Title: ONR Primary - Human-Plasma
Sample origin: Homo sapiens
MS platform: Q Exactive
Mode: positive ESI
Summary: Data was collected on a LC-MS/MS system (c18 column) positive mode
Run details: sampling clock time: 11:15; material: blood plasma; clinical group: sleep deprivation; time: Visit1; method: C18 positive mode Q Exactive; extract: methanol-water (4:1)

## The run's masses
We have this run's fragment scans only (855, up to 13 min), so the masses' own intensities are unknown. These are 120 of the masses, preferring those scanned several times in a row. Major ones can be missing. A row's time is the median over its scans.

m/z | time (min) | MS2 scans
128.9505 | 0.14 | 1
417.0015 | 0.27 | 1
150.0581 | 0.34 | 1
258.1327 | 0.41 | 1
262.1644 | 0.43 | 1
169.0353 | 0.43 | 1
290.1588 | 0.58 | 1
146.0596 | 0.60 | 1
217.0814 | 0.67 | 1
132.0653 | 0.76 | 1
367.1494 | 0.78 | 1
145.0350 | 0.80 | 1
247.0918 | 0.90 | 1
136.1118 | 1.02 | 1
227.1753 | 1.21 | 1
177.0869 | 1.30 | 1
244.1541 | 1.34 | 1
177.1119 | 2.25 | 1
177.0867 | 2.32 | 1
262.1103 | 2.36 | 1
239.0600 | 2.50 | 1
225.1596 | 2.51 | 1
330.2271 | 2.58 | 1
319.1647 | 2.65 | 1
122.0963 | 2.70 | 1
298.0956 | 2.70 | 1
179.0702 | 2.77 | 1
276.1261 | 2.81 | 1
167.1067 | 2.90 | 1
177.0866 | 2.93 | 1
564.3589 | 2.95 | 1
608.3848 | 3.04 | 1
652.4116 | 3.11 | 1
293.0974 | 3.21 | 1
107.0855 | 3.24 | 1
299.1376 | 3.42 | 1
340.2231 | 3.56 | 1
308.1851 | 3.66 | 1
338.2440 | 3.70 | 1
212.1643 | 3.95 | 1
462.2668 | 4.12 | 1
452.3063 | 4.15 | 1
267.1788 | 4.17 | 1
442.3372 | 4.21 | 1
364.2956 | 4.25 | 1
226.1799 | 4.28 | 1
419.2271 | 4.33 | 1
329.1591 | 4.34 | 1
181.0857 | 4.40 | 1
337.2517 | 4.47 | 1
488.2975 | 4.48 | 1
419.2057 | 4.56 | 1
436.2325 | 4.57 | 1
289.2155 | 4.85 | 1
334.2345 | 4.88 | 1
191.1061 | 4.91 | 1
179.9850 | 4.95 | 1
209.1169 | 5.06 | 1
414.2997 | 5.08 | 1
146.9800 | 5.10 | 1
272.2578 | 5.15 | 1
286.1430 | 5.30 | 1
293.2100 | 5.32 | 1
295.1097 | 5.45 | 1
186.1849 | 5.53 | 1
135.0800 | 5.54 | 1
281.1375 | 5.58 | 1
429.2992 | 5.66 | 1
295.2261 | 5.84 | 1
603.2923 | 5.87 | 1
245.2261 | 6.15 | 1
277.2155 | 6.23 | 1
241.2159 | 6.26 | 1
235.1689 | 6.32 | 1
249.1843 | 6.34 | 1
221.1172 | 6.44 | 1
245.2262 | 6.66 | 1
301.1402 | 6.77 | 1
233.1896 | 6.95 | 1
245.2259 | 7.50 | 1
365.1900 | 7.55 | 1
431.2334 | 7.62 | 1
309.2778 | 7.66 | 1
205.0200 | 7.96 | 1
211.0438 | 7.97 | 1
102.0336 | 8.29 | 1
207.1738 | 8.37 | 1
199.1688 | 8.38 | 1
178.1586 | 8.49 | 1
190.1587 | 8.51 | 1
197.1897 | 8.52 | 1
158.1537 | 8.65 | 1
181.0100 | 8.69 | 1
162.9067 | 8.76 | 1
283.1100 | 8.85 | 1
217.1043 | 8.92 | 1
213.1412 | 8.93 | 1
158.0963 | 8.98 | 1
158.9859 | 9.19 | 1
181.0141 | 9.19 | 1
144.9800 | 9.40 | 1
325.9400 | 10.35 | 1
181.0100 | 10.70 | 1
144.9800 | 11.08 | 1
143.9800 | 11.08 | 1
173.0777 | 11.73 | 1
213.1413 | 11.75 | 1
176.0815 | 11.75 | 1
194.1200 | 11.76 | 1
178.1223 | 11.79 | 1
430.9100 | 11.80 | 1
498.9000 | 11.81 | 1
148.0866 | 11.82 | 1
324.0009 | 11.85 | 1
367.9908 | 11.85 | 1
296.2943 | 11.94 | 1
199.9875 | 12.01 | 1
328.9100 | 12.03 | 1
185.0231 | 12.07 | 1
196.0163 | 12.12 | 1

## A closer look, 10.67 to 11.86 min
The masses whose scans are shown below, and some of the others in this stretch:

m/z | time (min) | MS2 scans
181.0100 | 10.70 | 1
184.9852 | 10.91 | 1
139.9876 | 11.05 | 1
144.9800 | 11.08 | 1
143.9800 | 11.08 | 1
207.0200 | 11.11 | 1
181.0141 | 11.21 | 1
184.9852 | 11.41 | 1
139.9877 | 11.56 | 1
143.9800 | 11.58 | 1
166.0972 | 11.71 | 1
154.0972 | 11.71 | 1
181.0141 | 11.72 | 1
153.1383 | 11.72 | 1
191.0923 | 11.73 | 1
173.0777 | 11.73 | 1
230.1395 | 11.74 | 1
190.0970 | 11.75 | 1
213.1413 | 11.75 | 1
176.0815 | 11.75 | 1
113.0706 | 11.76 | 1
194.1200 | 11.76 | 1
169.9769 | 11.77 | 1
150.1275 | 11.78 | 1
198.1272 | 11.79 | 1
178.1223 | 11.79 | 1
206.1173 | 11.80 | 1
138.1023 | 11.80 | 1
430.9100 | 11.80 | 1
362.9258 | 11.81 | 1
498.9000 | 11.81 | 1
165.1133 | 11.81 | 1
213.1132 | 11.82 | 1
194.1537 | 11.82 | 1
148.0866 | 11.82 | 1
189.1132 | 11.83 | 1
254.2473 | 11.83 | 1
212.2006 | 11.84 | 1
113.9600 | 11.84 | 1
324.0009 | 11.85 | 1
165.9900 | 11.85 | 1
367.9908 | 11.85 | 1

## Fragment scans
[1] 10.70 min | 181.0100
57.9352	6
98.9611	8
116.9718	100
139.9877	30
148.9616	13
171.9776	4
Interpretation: Reads as inorganic or metal-containing ion.

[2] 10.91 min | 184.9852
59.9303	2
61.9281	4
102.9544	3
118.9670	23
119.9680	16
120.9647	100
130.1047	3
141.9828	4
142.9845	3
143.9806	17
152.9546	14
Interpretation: Reads as inorganic or metal-containing ion.

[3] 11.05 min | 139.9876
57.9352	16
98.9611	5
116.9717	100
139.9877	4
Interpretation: Reads as inorganic or metal-containing ion.

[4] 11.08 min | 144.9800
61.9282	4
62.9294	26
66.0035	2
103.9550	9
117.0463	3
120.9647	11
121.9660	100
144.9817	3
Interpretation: Reads as inorganic or metal-containing ion. This scan alone may not settle the call.

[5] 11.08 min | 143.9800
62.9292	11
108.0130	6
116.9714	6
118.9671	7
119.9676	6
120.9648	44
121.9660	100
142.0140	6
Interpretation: Reads as inorganic or metal-containing ion.

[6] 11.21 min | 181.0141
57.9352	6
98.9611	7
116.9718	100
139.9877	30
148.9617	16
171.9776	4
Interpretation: Reads as inorganic or metal-containing ion.

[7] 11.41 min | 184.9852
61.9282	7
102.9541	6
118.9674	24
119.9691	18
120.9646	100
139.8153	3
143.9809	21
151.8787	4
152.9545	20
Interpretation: Reads as inorganic or metal-containing ion.

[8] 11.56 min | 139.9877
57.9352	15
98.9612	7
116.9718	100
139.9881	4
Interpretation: Reads as inorganic or metal-containing ion.

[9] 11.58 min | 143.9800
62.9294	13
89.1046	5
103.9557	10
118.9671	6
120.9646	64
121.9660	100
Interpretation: Reads as inorganic or metal-containing ion.

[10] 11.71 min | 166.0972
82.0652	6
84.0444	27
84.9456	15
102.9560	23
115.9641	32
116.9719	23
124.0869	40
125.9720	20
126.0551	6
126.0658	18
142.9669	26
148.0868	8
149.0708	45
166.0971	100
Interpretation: Ion formula C8H12N3O+; adduct and structure open.

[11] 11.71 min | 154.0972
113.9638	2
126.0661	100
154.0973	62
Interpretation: Likely formula C7H11N3O ([M+H]+, ion C7H12N3O+).
Possible structures for C7H11N3O [M+H]+ (probability): 4-ethoxy-6-methylpyrimidin-2-amine, CCOc1cc(C)nc(N)n1, p=0.12; other, p=0.88
Annotated peaks: 126.0661: C5H8N3O+; 154.0973: C7H12N3O+ (precursor)

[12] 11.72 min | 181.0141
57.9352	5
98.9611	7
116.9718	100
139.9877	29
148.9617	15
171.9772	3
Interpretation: Reads as inorganic or metal-containing ion.

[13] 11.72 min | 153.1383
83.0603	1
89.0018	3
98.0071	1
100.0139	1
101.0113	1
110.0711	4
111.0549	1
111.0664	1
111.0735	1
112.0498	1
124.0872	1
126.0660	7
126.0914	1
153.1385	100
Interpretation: Ion formula probably C9H17N2+. This scan alone may not settle the call.

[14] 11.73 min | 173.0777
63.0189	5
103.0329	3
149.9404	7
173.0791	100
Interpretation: Reads as inorganic or metal-containing ion. This scan alone may not settle the call.

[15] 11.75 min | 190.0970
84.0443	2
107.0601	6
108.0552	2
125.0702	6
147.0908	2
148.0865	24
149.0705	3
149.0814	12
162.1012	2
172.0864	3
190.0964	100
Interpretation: Likely formula C10H11N3O ([M+H]+, ion C10H12N3O+).
Annotated peaks: 84.0443: C4H6NO+; 107.0601: C6H7N2+; 108.0552: C5H6N3+; 125.0702: C6H9N2O+; 147.0908: C9H11N2+; 148.0865: C8H10N3+; 149.0705: C8H9N2O+; 172.0864: C10H10N3+; 190.0964: C10H12N3O+ (precursor)

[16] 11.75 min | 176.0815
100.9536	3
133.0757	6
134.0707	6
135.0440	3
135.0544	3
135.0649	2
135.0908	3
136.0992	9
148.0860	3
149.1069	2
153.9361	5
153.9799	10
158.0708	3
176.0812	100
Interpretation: Ion formula probably C9H10N3O+. This scan alone may not settle the call.

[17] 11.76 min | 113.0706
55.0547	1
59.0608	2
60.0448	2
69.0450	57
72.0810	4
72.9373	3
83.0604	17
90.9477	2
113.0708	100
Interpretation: [M+H]+ of C5H8N2O; best candidate, uncertain: OCCn1ccnc1. Class: Azoles.
Possible structures for C5H8N2O [M+H]+ (probability): OCCn1ccnc1, p=0.58; other, p=0.42
Annotated peaks: 59.0608: C2H7N2+; 69.0450: C3H5N2+; 83.0604: C4H7N2+; 113.0708: C5H9N2O+ (precursor)

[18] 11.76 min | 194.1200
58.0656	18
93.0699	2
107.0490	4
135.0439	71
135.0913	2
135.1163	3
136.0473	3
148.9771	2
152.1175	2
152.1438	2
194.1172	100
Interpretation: Likely formula C11H15NO2 ([M+H]+, ion C11H16NO2+).
Possible structures for C11H15NO2 [M+H]+ (probability): Butyl 4-aminobenzoate, CCCCOC(=O)c1ccc(N)cc1, p=0.17; pentyl pyridine-4-carboxylate, CCCCCOC(=O)c1ccncc1, p=0.04; other, p=0.79
Annotated peaks: 58.0656: C3H8N+; 107.0490: C7H7O+; 135.0439: C8H7O2+; 135.1163: C10H15+; 194.1172: C11H16NO2+ (precursor)

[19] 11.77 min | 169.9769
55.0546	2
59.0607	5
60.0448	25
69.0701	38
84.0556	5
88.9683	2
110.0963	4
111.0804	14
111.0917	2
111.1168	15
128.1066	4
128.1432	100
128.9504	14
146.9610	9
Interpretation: Likely iron adduct ion: FeC4H6N2O2+. This scan alone may not settle the call.

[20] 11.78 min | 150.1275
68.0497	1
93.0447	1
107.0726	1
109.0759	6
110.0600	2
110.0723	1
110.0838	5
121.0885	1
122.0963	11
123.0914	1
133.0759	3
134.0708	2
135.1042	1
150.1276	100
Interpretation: Ion formula C10H16N+; adduct and structure open.

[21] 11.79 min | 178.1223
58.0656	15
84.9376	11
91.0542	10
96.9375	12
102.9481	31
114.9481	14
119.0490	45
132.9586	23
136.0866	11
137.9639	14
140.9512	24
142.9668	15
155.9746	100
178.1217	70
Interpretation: Ion formula probably C11H16NO+. The call may need more than this one scan.

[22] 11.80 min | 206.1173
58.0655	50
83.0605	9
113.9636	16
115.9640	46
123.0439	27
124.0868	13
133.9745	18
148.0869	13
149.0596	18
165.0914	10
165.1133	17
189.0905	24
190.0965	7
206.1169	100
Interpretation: Ion formula C12H16NO2+; adduct and structure open.

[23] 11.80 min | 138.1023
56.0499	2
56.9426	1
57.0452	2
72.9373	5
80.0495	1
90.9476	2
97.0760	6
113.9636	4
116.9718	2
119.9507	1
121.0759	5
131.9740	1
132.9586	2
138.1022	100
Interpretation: Ion formula C7H12N3+; adduct and structure open.

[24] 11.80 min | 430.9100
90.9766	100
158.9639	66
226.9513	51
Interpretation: Reads as salt cluster ion.

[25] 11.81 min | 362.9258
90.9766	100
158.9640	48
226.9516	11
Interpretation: Reads as salt cluster ion.

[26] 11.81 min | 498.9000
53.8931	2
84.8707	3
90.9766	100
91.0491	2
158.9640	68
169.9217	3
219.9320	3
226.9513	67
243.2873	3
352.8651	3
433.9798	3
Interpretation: Reads as salt cluster ion.

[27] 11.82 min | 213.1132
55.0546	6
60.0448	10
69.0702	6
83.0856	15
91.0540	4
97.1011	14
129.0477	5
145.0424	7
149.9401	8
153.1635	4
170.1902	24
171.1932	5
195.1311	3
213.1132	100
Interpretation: Reads as inorganic or metal-containing ion. This scan alone may not settle the call.

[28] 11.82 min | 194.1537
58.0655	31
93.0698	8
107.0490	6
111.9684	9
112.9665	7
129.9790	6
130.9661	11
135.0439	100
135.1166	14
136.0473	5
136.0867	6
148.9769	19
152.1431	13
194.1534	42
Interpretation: Likely formula C12H19NO ([M+H]+, ion C12H20NO+).

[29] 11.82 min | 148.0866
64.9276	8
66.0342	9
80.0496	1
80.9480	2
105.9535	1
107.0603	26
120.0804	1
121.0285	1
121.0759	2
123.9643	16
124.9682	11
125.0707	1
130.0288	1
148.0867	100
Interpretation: Ion formula C8H10N3+; adduct and structure open.

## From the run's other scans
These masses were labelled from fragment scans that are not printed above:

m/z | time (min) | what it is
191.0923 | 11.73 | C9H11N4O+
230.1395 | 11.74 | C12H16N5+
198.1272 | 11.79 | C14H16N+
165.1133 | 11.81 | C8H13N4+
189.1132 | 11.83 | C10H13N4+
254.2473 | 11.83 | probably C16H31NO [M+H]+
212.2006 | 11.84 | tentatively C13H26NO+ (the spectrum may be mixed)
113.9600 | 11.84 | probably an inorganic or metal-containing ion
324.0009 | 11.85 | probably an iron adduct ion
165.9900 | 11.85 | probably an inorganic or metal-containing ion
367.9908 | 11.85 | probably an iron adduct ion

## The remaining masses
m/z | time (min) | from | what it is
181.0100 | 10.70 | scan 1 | probably an inorganic or metal-containing ion
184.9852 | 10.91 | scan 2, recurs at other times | probably an inorganic or metal-containing ion (perhaps background, or a peak's tail)
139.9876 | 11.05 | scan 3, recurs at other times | probably an inorganic or metal-containing ion (perhaps background, or a peak's tail)
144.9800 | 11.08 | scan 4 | probably an inorganic or metal-containing ion
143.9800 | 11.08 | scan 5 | probably an inorganic or metal-containing ion
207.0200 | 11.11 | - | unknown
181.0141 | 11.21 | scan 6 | probably an inorganic or metal-containing ion
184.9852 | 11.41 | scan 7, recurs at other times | probably an inorganic or metal-containing ion (perhaps background, or a peak's tail)
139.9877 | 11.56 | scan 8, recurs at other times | probably an inorganic or metal-containing ion (perhaps background, or a peak's tail)
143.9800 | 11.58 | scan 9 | probably an inorganic or metal-containing ion
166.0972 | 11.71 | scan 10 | probably C8H12N3O+
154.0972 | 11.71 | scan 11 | probably C7H11N3O [M+H]+
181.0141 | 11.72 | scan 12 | probably an inorganic or metal-containing ion
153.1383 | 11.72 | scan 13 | tentatively C9H17N2+
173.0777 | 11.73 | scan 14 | probably an inorganic or metal-containing ion
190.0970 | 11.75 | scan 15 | probably C10H11N3O [M+H]+
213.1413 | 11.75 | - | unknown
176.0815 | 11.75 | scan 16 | tentatively C9H10N3O+
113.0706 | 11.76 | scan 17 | tentatively OCCn1ccnc1, C5H8N2O [M+H]+
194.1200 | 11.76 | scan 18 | probably C11H15NO2 [M+H]+
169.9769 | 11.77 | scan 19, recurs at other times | probably an iron adduct ion (perhaps background, or a peak's tail)
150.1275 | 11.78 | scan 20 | probably C10H16N+
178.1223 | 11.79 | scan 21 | tentatively C11H16NO+
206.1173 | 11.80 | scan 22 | probably C12H16NO2+
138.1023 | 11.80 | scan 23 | probably C7H12N3+
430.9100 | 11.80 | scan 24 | probably a salt cluster ion
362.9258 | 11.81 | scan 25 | probably a salt cluster ion
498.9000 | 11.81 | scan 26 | probably a salt cluster ion
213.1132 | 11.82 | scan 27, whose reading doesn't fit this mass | unknown
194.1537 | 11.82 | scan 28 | probably C12H19NO [M+H]+
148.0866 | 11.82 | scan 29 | probably C8H10N3+